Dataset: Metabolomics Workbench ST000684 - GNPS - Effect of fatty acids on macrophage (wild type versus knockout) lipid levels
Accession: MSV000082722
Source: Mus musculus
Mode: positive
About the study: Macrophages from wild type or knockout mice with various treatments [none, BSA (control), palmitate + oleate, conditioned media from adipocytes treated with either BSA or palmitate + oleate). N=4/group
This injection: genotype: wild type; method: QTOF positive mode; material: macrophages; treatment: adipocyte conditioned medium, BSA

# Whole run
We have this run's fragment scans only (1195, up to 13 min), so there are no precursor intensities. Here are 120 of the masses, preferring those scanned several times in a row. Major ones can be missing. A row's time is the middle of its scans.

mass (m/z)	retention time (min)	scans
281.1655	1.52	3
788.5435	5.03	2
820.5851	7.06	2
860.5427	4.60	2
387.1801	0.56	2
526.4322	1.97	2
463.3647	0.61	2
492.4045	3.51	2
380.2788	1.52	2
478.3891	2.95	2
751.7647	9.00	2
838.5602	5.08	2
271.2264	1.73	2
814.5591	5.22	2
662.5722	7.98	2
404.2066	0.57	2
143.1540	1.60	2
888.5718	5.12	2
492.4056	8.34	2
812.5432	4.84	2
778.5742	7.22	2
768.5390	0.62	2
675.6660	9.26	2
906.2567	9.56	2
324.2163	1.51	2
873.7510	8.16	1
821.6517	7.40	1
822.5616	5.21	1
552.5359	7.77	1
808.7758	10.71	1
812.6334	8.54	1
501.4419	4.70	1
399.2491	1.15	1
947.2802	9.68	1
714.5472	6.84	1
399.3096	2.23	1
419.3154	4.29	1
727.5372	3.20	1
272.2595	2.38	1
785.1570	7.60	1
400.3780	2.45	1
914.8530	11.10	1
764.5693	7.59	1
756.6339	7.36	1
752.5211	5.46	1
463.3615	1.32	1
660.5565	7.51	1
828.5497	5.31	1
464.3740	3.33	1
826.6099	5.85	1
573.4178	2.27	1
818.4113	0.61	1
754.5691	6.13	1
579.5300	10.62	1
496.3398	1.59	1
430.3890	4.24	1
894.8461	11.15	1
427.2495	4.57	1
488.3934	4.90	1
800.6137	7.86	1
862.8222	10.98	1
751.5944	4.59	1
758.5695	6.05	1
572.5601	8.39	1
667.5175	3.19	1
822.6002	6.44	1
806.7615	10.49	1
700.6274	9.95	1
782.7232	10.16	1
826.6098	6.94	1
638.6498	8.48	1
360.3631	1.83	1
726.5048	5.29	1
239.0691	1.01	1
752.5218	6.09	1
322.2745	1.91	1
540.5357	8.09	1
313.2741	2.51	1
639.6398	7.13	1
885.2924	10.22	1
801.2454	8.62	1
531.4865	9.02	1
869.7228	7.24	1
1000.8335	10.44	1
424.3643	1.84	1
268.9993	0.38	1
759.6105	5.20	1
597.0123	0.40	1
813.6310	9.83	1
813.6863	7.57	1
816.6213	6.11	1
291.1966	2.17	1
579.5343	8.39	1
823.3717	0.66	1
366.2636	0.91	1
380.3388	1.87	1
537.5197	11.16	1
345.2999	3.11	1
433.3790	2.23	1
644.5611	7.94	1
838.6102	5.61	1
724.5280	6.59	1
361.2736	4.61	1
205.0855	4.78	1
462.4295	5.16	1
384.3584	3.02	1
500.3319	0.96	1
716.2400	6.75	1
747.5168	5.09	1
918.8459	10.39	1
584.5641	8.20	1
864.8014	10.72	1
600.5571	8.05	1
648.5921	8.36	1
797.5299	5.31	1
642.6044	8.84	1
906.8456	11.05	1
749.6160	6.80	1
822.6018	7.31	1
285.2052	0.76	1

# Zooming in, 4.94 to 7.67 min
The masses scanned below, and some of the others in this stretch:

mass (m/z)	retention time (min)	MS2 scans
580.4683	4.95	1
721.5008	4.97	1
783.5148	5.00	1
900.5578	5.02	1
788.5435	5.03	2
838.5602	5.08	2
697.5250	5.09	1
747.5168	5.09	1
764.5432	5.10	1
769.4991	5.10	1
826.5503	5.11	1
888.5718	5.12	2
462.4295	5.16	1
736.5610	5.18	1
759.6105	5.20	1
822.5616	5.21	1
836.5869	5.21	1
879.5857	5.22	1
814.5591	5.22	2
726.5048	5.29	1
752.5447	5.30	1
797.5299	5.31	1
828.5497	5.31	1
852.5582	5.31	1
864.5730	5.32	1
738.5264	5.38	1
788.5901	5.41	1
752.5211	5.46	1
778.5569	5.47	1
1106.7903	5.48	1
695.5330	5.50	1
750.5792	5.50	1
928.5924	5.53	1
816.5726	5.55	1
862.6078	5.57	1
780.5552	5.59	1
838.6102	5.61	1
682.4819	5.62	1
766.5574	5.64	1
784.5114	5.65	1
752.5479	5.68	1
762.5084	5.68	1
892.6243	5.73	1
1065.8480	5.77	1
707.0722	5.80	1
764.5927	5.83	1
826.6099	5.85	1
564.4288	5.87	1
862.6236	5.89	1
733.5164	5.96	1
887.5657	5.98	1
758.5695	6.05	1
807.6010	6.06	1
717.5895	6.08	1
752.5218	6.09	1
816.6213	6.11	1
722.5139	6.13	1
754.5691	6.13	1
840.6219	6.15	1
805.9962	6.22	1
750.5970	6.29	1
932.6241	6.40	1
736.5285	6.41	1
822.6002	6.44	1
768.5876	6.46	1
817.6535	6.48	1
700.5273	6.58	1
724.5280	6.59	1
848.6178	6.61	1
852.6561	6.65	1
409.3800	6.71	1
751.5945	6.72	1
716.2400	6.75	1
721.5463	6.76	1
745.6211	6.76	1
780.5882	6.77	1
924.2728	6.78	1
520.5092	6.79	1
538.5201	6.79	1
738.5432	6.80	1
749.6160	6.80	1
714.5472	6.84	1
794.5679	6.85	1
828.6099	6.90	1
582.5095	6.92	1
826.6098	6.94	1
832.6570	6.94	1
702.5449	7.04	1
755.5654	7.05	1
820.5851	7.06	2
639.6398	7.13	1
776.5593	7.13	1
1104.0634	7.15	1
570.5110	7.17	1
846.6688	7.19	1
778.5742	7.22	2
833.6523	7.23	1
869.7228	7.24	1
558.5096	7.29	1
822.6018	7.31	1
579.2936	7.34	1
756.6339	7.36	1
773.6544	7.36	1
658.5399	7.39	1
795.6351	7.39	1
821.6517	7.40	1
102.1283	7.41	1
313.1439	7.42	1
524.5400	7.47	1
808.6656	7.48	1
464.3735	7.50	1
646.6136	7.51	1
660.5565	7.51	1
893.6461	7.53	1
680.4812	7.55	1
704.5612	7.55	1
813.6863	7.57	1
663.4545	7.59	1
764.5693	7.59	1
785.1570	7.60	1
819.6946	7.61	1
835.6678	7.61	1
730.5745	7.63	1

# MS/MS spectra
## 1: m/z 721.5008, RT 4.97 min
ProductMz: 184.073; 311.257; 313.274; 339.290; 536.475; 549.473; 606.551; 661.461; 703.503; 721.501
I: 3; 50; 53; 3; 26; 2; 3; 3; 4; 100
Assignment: Likely formula C38H73O10P ([M+H]+, ion C38H74O10P+). Likely class: Glycerophospholipids.
Fragment ions: 311.257 = C19H35O3+; 313.274 = C19H37O3+; 339.290 = C21H39O3+; 549.473 = C31H65O7+; 721.501 = precursor

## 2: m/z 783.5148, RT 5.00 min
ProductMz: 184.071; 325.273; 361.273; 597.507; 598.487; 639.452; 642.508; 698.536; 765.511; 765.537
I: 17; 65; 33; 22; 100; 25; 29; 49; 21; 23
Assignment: Tentative composition C43H76O10P+. Another ion of the same compound would help confirm this.
Fragment ions: 325.273 = C20H37O3+; 361.273 = C23H37O3+; 597.507 = C36H69O6+; 639.452 = C40H64O4P+

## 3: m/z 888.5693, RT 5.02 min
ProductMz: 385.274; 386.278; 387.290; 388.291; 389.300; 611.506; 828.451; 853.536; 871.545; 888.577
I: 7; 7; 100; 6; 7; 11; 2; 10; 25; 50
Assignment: Likely formula C50H79O10P ([M+NH4]+, ion C50H83NO10P+). Likely class: Glycerophospholipids.
Fragment ions: 385.274 = C25H37O3+; 387.290 = C25H39O3+; 853.536 = C50H78O9P+ loss of H2O + NH3; 871.545 = C50H80O10P+ loss of NH3; 888.577 = precursor

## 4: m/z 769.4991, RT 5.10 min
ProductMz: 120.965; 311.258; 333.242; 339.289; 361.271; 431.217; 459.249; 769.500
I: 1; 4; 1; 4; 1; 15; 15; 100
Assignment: Likely formula C40H75O10P ([M+Na]+, ion C40H75NaO10P+). Likely class: Glycerophospholipids.
Fragment ions: 311.258 = C19H35O3+; 333.242 = C21H33O3+; 339.289 = C21H39O3+; 769.500 = precursor

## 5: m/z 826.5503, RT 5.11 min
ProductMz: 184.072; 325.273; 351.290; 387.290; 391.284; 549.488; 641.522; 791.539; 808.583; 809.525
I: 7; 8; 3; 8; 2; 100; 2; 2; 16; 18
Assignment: [M+NH4]+ of PI 32:1, C41H77O13P.
Fragment ions: 184.072 = C5H15NO4P+; 325.273 = C20H37O3+; 387.290 = C25H39O3+; 549.488 = C35H65O4+

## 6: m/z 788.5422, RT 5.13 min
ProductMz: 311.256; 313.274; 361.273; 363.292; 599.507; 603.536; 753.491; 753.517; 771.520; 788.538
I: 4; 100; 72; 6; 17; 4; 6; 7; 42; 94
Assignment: Tentative composition C42H79NO10P+.
Fragment ions: 311.256 = C19H35O3+; 313.274 = C19H37O3+; 361.273 = C23H37O3+; 603.536 = C39H71O4+; 771.520 = C42H76O10P+ loss of NH3; 788.538 = precursor

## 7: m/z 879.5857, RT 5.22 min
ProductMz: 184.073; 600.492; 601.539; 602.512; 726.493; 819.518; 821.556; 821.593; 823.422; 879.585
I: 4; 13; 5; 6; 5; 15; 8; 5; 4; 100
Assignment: Ion formula C48H84N2O10P+; adduct and structure open. Another ion of the same compound would help confirm this.
Fragment ions: 184.073 = C5H15NO4P+; 601.539 = C36H73O6+; 602.512 = C38H68NO4+; 819.518 = C46H76O10P+ loss of C2H8N2; 821.556 = C46H80NO9P+•; 821.593 = C47H84NO8P+•; 879.585 = precursor

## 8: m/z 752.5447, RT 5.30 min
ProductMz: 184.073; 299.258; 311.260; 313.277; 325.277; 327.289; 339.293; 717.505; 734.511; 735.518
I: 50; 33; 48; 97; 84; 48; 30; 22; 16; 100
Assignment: Losses from the precursor: NH3 to 735.518, H2O + NH3 to 717.505. Ranked ion formulas (unconfirmed): C39H79NO10P+ 0.81. If C39H79NO10P+: assigned ions: 735.518 C39H76O10P+, 717.505 C39H74O9P+, 327.289 C20H39O3+, 299.258 C18H35O3+, 184.073 C5H15NO4P+. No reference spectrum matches.

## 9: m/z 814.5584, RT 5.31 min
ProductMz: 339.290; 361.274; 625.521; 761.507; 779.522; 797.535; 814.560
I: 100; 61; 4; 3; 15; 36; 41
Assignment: Likely formula C44H77O10P ([M+NH4]+, ion C44H81NO10P+). Likely class: Glycerophospholipids.
Fragment ions: 339.290 = C21H39O3+; 361.274 = C23H37O3+; 625.521 = C41H69O4+; 779.522 = C44H76O9P+ loss of H2O + NH3; 797.535 = C44H78O10P+ loss of NH3; 814.560 = precursor

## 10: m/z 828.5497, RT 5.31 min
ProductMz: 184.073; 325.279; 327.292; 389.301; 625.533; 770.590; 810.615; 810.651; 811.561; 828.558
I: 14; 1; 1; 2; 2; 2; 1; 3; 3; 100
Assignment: Fragments are those of a phosphatidylcholine. Mass fits PC 40:9, C48H78NO8P, as [M+H]+.
Fragment ions: 184.073 = C5H15NO4P+; 828.558 = precursor

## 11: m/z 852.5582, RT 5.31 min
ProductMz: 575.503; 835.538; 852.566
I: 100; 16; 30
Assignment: Level 3: PI 34:2 | C43H79O13P | [M+NH4]+.
Fragment ions: 575.503 = C37H67O4+; 852.566 = precursor

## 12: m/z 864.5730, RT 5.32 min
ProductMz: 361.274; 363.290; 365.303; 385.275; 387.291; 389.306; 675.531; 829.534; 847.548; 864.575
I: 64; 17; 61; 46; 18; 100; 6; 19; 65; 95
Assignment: Tentative composition C48H83NO10P+.
Fragment ions: 361.274 = C23H37O3+; 363.290 = C23H39O3+; 365.303 = C23H41O3+; 385.275 = C25H37O3+; 389.306 = C25H41O3+; 829.534 = C48H78O9P+ loss of H2O + NH3; 847.548 = C48H80O10P+ loss of NH3; 864.575 = precursor

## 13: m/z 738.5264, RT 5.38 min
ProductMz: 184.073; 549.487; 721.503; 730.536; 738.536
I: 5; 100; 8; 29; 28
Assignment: Likely formula C38H73O10P ([M+NH4]+, ion C38H77NO10P+). Likely class: Glycerophospholipids.
Fragment ions: 184.073 = C5H15NO4P+; 549.487 = C35H65O4+; 721.503 = C38H74O10P+ loss of NH3; 738.536 = precursor

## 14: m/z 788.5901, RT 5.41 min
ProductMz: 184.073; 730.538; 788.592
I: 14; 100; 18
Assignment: Tentative composition C42H83N3O8P+.
Fragment ions: 184.073 = C5H15NO4P+; 730.538 = C40H77NO8P+ loss of C2H6N2; 788.592 = precursor
Ranked candidates for C42H82N3O8P [M+H]+: CCCCCCCCCCCCCCCC(=O)OCC(COP(=O)([O-])OCC[N+](C)(C)C)OC(=O)CCCCCCCCCCCCC1(CCCC)N=N1 (0.14); CCCCCCCCCCCCCCCCCC(=O)OCC(COP(=O)([O-])OCC[N+](C)(C)C)OC(=O)CCCCCCCCCCC1(CCCC)N=N1 (0.05); CCCCCCCCCCCCCCCCCC(=O)OCC(COP(=O)([O-])OCC[N+](C)(C)C)OC(=O)CCCCC1(CCCCCCCCCC)N=N1 (0.03); other (0.78)

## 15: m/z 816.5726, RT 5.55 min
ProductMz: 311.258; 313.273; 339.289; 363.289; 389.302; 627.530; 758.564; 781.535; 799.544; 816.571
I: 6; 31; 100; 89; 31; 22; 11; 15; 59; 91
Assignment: Likely formula C44H79O10P ([M+NH4]+, ion C44H83NO10P+). Likely class: Glycerophospholipids.
Fragment ions: 311.258 = C19H35O3+; 313.273 = C19H37O3+; 339.289 = C21H39O3+; 363.289 = C23H39O3+; 389.302 = C25H41O3+; 758.564 = C42H81NO8P+ loss of C2H2O2; 781.535 = C44H78O9P+ loss of H2O + NH3; 799.544 = C44H80O10P+ loss of NH3; 816.571 = precursor

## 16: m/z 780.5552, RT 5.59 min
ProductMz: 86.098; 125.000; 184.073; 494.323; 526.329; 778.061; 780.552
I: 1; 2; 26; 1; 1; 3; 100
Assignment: Level 3: PC 36:5 | C44H78NO8P | [M+H]+.
Fragment ions: 125.000 = C2H6O4P+; 184.073 = C5H15NO4P+; 494.323 = C24H49NO7P+; 780.552 = precursor

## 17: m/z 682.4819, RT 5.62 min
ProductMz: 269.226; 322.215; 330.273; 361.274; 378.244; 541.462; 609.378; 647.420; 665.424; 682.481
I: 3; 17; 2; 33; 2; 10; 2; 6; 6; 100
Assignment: Likely formula C38H68NO7P ([M+H]+, ion C38H69NO7P+). Likely class: Glycerophospholipids.
Fragment ions: 269.226 = C20H29+; 361.274 = C23H37O3+; 541.462 = C36H61O3+; 682.481 = precursor

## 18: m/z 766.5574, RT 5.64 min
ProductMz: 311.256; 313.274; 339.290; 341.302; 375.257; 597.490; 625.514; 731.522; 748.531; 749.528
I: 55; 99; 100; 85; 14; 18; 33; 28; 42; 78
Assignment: Likely formula C40H77O10P ([M+NH4]+, ion C40H81NO10P+). Likely class: Glycerophospholipids.
Fragment ions: 311.256 = C19H35O3+; 313.274 = C19H37O3+; 339.290 = C21H39O3+; 375.257 = C26H33NO+•; 597.490 = C39H65O4+; 625.514 = C34H74O7P+; 731.522 = C40H76O9P+ loss of H2O + NH3; 749.528 = C40H78O10P+ loss of NH3

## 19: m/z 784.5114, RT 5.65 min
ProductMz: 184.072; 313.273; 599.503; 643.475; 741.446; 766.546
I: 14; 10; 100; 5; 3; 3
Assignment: phosphatidylserine; PS 36:4; C42H74NO10P; [M+H]+. Sum composition; the individual chains are not resolved.
Fragment ions: 313.273 = C19H37O3+; 599.503 = C39H67O4+

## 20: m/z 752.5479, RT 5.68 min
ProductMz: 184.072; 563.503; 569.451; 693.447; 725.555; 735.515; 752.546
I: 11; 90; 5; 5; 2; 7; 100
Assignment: [M+NH4]+ of PG 33:1, C39H75O10P (rule-based lipid annotation).
Fragment ions: 563.503 = C36H67O4+; 569.451 = C30H66O7P+; 735.515 = C39H76O10P+ loss of NH3; 752.546 = precursor

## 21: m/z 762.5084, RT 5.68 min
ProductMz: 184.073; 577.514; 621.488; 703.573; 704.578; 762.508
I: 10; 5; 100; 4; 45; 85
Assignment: Ion formula C43H73NO8P+; adduct and structure open. Likely class: Glycerophospholipids.
Fragment ions: 184.073 = C5H15NO4P+; 621.488 = C41H65O4+; 762.508 = precursor

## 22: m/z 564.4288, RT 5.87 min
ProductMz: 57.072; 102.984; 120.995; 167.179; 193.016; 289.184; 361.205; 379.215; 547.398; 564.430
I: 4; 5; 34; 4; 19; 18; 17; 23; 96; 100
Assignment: Ion formula C30H62NO6S+; adduct and structure open.

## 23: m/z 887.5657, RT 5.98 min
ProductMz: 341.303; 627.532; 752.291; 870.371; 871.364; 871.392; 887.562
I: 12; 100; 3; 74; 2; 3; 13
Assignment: Likely formula C47H83O13P ([M+H]+, ion C47H84O13P+). Likely class: Glycerophospholipids.
Fragment ions: 341.303 = C21H41O3+; 627.532 = C41H71O4+; 887.562 = precursor

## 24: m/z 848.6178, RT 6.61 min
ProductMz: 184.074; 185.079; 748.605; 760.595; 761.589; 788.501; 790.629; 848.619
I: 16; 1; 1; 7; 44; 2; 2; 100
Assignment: Tentative composition C49H87NO8P+. This scan alone may not settle the call.

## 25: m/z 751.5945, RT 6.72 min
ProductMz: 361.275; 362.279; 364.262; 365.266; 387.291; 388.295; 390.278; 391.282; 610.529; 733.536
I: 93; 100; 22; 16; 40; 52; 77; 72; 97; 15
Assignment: Ranked ion formulas (unconfirmed): C40H84N2O8P+ 0.15. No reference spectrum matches.

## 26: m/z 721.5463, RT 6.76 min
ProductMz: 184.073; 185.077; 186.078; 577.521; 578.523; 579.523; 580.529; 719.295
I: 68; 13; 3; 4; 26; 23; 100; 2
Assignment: Ranked ion formulas (unconfirmed): C38H78N2O8P+ 0.12. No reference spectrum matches.

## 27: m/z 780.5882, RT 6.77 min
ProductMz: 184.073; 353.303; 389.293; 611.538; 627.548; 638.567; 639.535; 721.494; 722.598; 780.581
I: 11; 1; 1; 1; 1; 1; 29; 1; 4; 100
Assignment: Tentative composition C43H84NNaO7P+. Another ion of the same compound would help confirm this.

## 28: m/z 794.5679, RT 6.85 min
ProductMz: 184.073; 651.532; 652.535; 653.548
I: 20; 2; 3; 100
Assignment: Ion formula C45H81NO8P+; adduct and structure open.

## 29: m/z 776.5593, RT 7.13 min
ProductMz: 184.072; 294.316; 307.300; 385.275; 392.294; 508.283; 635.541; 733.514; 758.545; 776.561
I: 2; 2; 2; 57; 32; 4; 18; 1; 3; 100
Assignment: A weak lead: PE O-40:7, C45H78NO7P, [M+H]+.
Fragment ions: 307.300 = C21H39O+; 385.275 = C25H37O3+; 508.283 = C27H43NO6P+; 635.541 = C43H71O3+; 758.545 = C45H77NO6P+ loss of H2O; 776.561 = precursor

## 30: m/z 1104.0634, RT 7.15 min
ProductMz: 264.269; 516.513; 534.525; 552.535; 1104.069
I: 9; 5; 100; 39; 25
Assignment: Tentative composition C70H139N2O6+. Much of the strong signal is not assigned to this ion.

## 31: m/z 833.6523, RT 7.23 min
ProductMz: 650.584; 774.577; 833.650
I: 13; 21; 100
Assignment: [M+Na]+ of SM 42:3;O2, C47H91N2O6P.
Fragment ions: 774.577 = C44H82NNaO6P+ loss of C3H9N; 833.650 = precursor

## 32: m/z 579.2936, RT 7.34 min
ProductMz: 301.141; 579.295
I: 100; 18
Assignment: Ion formula C32H44NaO8+; adduct and structure open. This scan alone may not settle the call.
Fragment ions: 301.141 = C16H22NaO4+; 579.295 = precursor

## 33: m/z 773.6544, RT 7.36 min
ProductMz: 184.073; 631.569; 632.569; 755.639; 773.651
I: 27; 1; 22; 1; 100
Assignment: [M+H]+ of SM 39:1;O2, C44H89N2O6P.
Fragment ions: 184.073 = C5H15NO4P+; 755.639 = C44H88N2O5P+ loss of H2O; 773.651 = precursor

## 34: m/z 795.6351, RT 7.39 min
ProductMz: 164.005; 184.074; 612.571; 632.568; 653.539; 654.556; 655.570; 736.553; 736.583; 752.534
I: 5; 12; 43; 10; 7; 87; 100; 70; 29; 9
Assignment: Comes out with scan 33, and together they fit one molecule, C44H89N2O6P, as [M+H]+ there and [M+Na]+ here. Probably SM 39:1;O2, C44H89N2O6P, as [M+Na]+.

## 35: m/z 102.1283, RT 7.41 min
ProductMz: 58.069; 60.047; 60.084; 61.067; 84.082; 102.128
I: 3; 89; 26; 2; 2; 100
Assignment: Tentative composition C6H16N+. Much of the strong signal is not assigned to this ion.

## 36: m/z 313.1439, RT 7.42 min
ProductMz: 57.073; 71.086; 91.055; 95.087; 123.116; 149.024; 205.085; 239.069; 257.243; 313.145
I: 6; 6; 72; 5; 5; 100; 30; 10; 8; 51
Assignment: Likely Benzyl butyl phthalate, CCCCOC(=O)c1ccccc1C(=O)OCc1ccccc1 or a close isomer (C19H20O4, [M+H]+). Likely class: Benzene and substituted derivatives.
Fragment ions: 71.086 = C5H11+; 91.055 = C7H7+; 123.116 = C9H15+; 149.024 = C8H5O3+; 205.085 = C12H13O3+; 239.069 = C15H11O3+ loss of C4H10O; 313.145 = precursor
Ranked candidates for C19H20O4 [M+H]+: Benzyl butyl phthalate, CCCCOC(=O)c1ccccc1C(=O)OCc1ccccc1 (0.44); other (0.56)

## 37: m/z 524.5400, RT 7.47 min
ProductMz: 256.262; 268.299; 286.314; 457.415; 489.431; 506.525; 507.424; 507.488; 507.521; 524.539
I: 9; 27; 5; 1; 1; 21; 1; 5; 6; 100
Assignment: Tentative composition C34H70NO2+. The call may need more than this one scan.

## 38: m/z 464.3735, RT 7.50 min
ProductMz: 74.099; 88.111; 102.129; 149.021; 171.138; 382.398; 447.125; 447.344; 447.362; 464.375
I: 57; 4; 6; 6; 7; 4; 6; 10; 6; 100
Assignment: Tentative composition C28H50NO4+. This scan alone may not settle the call.

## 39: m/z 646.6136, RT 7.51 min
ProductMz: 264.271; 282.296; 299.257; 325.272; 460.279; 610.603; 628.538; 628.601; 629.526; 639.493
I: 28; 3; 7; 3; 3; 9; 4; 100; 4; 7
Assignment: Losses from the precursor: H2O to 628.601. Ranked ion formulas (unconfirmed): C42H80NO3+ 0.91. Top candidate: [M+H]+ of C42H79NO3. If C42H80NO3+: fragments: 628.601 C42H78NO2+, 299.257 C18H35O3+. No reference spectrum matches.

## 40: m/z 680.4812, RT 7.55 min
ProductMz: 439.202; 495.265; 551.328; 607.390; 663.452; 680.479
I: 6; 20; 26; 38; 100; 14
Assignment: Tentatively Tris(2,4-di-tert-butylphenyl)phosphate, CC(C)(C)c1ccc(OP(=O)(Oc2ccc(C(C)(C)C)cc2C(C)(C)C)Oc2ccc(C(C)(C)C)cc2C(C)(C)C)c(C(C)(C)C)c1 (C42H63O4P, [M+NH4]+). Likely class: Organic phosphoric acids and derivatives.
Fragment ions: 439.202 = C26H32O4P+; 495.265 = C30H40O4P+; 551.328 = C34H48O4P+; 607.390 = C38H56O4P+ loss of C4H11N; 663.452 = C42H64O4P+ loss of NH3; 680.479 = precursor
Ranked candidates for C42H63O4P [M+NH4]+: Tris(2,4-di-tert-butylphenyl)phosphate, CC(C)(C)c1ccc(OP(=O)(Oc2ccc(C(C)(C)C)cc2C(C)(C)C)Oc2ccc(C(C)(C)C)cc2C(C)(C)C)c(C(C)(C)C)c1 (0.50); tris(3,5-ditert-butylphenyl) phosphate, CC(C)(C)c1cc(OP(=O)(Oc2cc(C(C)(C)C)cc(C(C)(C)C)c2)Oc2cc(C(C)(C)C)cc(C(C)(C)C)c2)cc(C(C)(C)C)c1 (0.04); other (0.46)

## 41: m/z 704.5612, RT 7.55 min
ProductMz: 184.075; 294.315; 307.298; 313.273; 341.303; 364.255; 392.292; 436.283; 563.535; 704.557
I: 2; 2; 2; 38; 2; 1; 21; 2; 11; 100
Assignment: Likely formula C39H78NO7P ([M+H]+, ion C39H79NO7P+).
Fragment ions: 184.075 = C12H10NO+; 294.315 = C20H40N+; 307.298 = C21H39O+; 313.273 = C19H37O3+; 341.303 = C21H41O3+; 392.292 = C20H43NO4P+; 436.283 = C21H43NO6P+; 704.557 = precursor

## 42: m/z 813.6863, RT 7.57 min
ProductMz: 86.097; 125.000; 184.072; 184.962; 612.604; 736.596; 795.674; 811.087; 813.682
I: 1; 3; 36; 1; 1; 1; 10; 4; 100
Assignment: SM 42:2;O2, C47H93N2O6P, [M+H]+; sphingomyelin by its class-specific fragments. Only the total of carbons and double bonds is known.
Fragment ions: 125.000 = C2H6O4P+; 184.072 = C5H15NO4P+; 795.674 = C47H92N2O5P+ loss of H2O; 813.682 = precursor

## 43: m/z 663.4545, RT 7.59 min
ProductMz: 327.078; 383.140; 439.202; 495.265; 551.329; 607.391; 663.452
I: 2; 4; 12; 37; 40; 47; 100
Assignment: Appears at about the same time as scan 40, and the two masses fit one molecule, C42H63O4P, as [M+NH4]+ there and [M+H]+ here. Neutral formula C42H63O4P ([M+H]+); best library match Tris(2,4-di-tert-butylphenyl)phosphate, SMILES CC(C)(C)c1ccc(OP(=O)(Oc2ccc(C(C)(C)C)cc2C(C)(C)C)Oc2ccc(C(C)(C)C)cc2C(C)(C)C)c(C(C)(C)C)c1.
Fragment ions: 383.140 = C22H24O4P+; 439.202 = C26H32O4P+; 495.265 = C30H40O4P+; 551.329 = C34H48O4P+; 607.391 = C38H56O4P+ loss of C4H8; 663.452 = precursor

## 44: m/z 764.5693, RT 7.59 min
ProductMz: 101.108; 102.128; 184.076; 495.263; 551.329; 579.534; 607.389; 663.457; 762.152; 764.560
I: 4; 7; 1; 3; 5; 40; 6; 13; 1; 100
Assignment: Small ions: 102.128 C6H16N+, 101.108 C5H13N2+. No confident formula. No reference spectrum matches.

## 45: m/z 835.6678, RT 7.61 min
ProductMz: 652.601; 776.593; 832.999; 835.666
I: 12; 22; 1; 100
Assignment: Comes out with scan 42, and together they fit one molecule, C47H93N2O6P, as [M+H]+ there and [M+Na]+ here. Probably SM 42:2;O2, C47H93N2O6P, as [M+Na]+.
Fragment ions: 776.593 = C44H84NNaO6P+ loss of C3H9N; 835.666 = precursor

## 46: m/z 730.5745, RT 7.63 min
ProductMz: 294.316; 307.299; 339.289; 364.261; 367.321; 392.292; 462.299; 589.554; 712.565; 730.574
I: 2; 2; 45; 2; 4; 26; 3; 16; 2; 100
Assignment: A weak lead: PE O-36:2, C41H80NO7P, [M+H]+.
Fragment ions: 307.299 = C21H39O+; 339.289 = C21H39O3+; 367.321 = C23H43O3+; 392.292 = C20H43NO4P+; 462.299 = C23H45NO6P+; 589.554 = C39H73O3+; 712.565 = C41H79NO6P+ loss of H2O; 730.574 = precursor

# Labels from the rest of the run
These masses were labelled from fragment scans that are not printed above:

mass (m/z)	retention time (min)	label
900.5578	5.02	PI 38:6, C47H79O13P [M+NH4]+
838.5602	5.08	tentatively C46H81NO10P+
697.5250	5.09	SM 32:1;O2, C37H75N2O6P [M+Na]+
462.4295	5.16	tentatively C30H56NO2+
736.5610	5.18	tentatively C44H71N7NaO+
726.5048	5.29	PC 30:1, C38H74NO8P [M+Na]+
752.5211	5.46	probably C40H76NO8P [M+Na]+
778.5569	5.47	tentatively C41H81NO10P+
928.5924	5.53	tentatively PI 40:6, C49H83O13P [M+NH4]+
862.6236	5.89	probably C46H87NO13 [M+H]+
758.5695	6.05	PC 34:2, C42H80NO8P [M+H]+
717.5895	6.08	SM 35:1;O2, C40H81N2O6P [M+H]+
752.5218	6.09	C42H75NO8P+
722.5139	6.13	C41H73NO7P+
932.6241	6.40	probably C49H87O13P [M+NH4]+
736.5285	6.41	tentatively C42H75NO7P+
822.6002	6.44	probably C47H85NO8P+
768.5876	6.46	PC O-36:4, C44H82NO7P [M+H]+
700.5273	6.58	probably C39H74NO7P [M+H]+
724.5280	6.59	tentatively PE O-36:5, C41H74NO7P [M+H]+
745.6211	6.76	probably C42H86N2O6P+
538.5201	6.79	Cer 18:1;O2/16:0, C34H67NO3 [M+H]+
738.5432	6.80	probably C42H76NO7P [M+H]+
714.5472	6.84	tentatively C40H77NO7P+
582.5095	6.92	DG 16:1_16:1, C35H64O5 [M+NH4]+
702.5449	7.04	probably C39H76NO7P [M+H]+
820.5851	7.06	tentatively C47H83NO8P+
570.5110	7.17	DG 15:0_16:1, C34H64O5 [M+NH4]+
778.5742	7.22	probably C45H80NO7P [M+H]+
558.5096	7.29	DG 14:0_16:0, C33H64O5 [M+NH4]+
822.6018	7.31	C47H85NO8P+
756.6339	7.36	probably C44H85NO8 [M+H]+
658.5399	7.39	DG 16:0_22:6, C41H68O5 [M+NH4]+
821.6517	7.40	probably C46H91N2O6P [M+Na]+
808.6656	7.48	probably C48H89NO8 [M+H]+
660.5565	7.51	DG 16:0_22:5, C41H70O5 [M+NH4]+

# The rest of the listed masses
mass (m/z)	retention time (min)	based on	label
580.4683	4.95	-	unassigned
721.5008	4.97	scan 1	probably C38H73O10P [M+H]+
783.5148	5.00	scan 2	tentatively C43H76O10P+
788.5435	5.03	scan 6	tentatively C42H79NO10P+
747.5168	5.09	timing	probably [M+H]+ of the molecule that gives 769.4991 (C40H75O10P)
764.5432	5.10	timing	probably [M+NH4]+ of the molecule that gives 769.4991 (C40H75O10P)
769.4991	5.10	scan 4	probably C40H75O10P [M+Na]+
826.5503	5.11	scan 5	PI 32:1, C41H77O13P [M+NH4]+
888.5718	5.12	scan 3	probably C50H79O10P [M+NH4]+
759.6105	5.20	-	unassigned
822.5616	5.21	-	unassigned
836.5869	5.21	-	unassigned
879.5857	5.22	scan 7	probably C48H84N2O10P+
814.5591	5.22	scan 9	probably C44H77O10P [M+NH4]+
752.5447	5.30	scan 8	unassigned
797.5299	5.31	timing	probably [M+H]+ of the molecule that gives 814.5591 (C44H77O10P)
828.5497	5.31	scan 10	PC 40:9, C48H78NO8P [M+H]+
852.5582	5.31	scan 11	PI 34:2, C43H79O13P [M+NH4]+
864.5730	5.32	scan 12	tentatively C48H83NO10P+
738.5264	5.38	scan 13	probably C38H73O10P [M+NH4]+
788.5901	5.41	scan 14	tentatively C42H83N3O8P+
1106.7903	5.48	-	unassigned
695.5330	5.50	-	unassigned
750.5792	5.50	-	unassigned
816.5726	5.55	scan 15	probably C44H79O10P [M+NH4]+
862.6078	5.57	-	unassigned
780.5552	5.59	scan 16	PC 36:5, C44H78NO8P [M+H]+
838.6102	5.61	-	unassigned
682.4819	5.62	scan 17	probably C38H68NO7P [M+H]+
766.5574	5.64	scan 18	probably C40H77O10P [M+NH4]+
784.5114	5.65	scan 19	PS 36:4, C42H74NO10P [M+H]+
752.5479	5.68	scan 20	PG 33:1 or its isomer BMP, C39H75O10P [M+NH4]+
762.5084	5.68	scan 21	C43H73NO8P+
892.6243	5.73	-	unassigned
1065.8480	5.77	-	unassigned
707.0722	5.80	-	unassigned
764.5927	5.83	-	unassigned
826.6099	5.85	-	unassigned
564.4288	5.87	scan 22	probably C30H62NO6S+
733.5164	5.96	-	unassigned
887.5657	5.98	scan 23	probably C47H83O13P [M+H]+
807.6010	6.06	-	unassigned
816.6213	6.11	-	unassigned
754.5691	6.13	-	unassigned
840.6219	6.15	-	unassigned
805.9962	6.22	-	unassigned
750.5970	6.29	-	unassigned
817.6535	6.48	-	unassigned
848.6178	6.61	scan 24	tentatively C49H87NO8P+
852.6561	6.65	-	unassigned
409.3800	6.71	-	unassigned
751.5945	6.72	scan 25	unassigned
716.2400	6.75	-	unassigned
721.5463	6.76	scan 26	unassigned
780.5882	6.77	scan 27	tentatively C43H84NNaO7P+
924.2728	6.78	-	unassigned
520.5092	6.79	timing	probably [M+H-H2O]+ of the molecule that gives 538.5201 (Cer 18:1;O2/16:0)
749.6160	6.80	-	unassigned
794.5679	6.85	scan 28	probably C45H81NO8P+
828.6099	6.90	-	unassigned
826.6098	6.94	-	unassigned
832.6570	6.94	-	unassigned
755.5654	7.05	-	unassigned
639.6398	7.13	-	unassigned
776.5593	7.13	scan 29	tentatively PE O-40:7, C45H78NO7P [M+H]+
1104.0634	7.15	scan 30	tentatively C70H139N2O6+ (the spectrum may be mixed)
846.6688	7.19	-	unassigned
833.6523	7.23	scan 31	SM 42:3;O2, C47H91N2O6P [M+Na]+
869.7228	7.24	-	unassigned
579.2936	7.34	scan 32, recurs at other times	probably C32H44NaO8+ (perhaps background, or a peak's tail)
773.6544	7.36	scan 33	SM 39:1;O2, C44H89N2O6P [M+H]+
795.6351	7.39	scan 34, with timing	probably [M+Na]+ of the molecule that gives 773.6544 (SM 39:1;O2)
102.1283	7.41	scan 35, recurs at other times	tentatively C6H16N+ (the spectrum may be mixed) (perhaps background, or a peak's tail)
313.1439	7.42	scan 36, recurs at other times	likely Benzyl butyl phthalate or an isomer, C19H20O4 [M+H]+, usually a lab contaminant (perhaps background, or a peak's tail)
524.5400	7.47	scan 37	tentatively C34H70NO2+
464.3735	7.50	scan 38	tentatively C28H50NO4+
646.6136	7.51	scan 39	unassigned
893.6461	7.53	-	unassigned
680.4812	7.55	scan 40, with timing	probably [M+NH4]+ of the molecule that gives 663.4545 (putatively Tris(2,4-di-tert-butylphenyl)phosphate), usually a lab contaminant
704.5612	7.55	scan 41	probably C39H78NO7P [M+H]+
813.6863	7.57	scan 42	SM 42:2;O2, C47H93N2O6P [M+H]+
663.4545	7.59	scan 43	putatively Tris(2,4-di-tert-butylphenyl)phosphate, C42H63O4P [M+H]+, usually a lab contaminant
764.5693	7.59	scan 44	unassigned
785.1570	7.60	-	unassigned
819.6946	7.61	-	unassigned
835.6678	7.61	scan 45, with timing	probably [M+Na]+ of the molecule that gives 813.6863 (SM 42:2;O2)
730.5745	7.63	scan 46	tentatively PE O-36:2, C41H80NO7P [M+H]+

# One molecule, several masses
- At 5.10 min, 3 masses probably come from one molecule, C40H75O10P: 769.4991 [M+Na]+, 747.5168 [M+H]+ and 764.5432 [M+NH4]+.
- At 5.22 min, 2 masses probably come from one molecule, C44H77O10P: 814.5591 [M+NH4]+ and 797.5299 [M+H]+.
- At 6.79 min, 2 masses probably come from one molecule, Cer 18:1;O2/16:0 (C34H67NO3): 538.5201 [M+H]+ and 520.5092 [M+H-H2O]+.
- At 7.36 min, 2 masses probably come from one molecule, SM 39:1;O2 (C44H89N2O6P): 773.6544 [M+H]+ and 795.6351 [M+Na]+.
- At 7.57 min, 2 masses probably come from one molecule, SM 42:2;O2 (C47H93N2O6P): 813.6863 [M+H]+ and 835.6678 [M+Na]+.
- At 7.59 min, 2 masses probably come from one molecule, putatively Tris(2,4-di-tert-butylphenyl)phosphate (C42H63O4P), usually a lab contaminant: 663.4545 [M+H]+ and 680.4812 [M+NH4]+.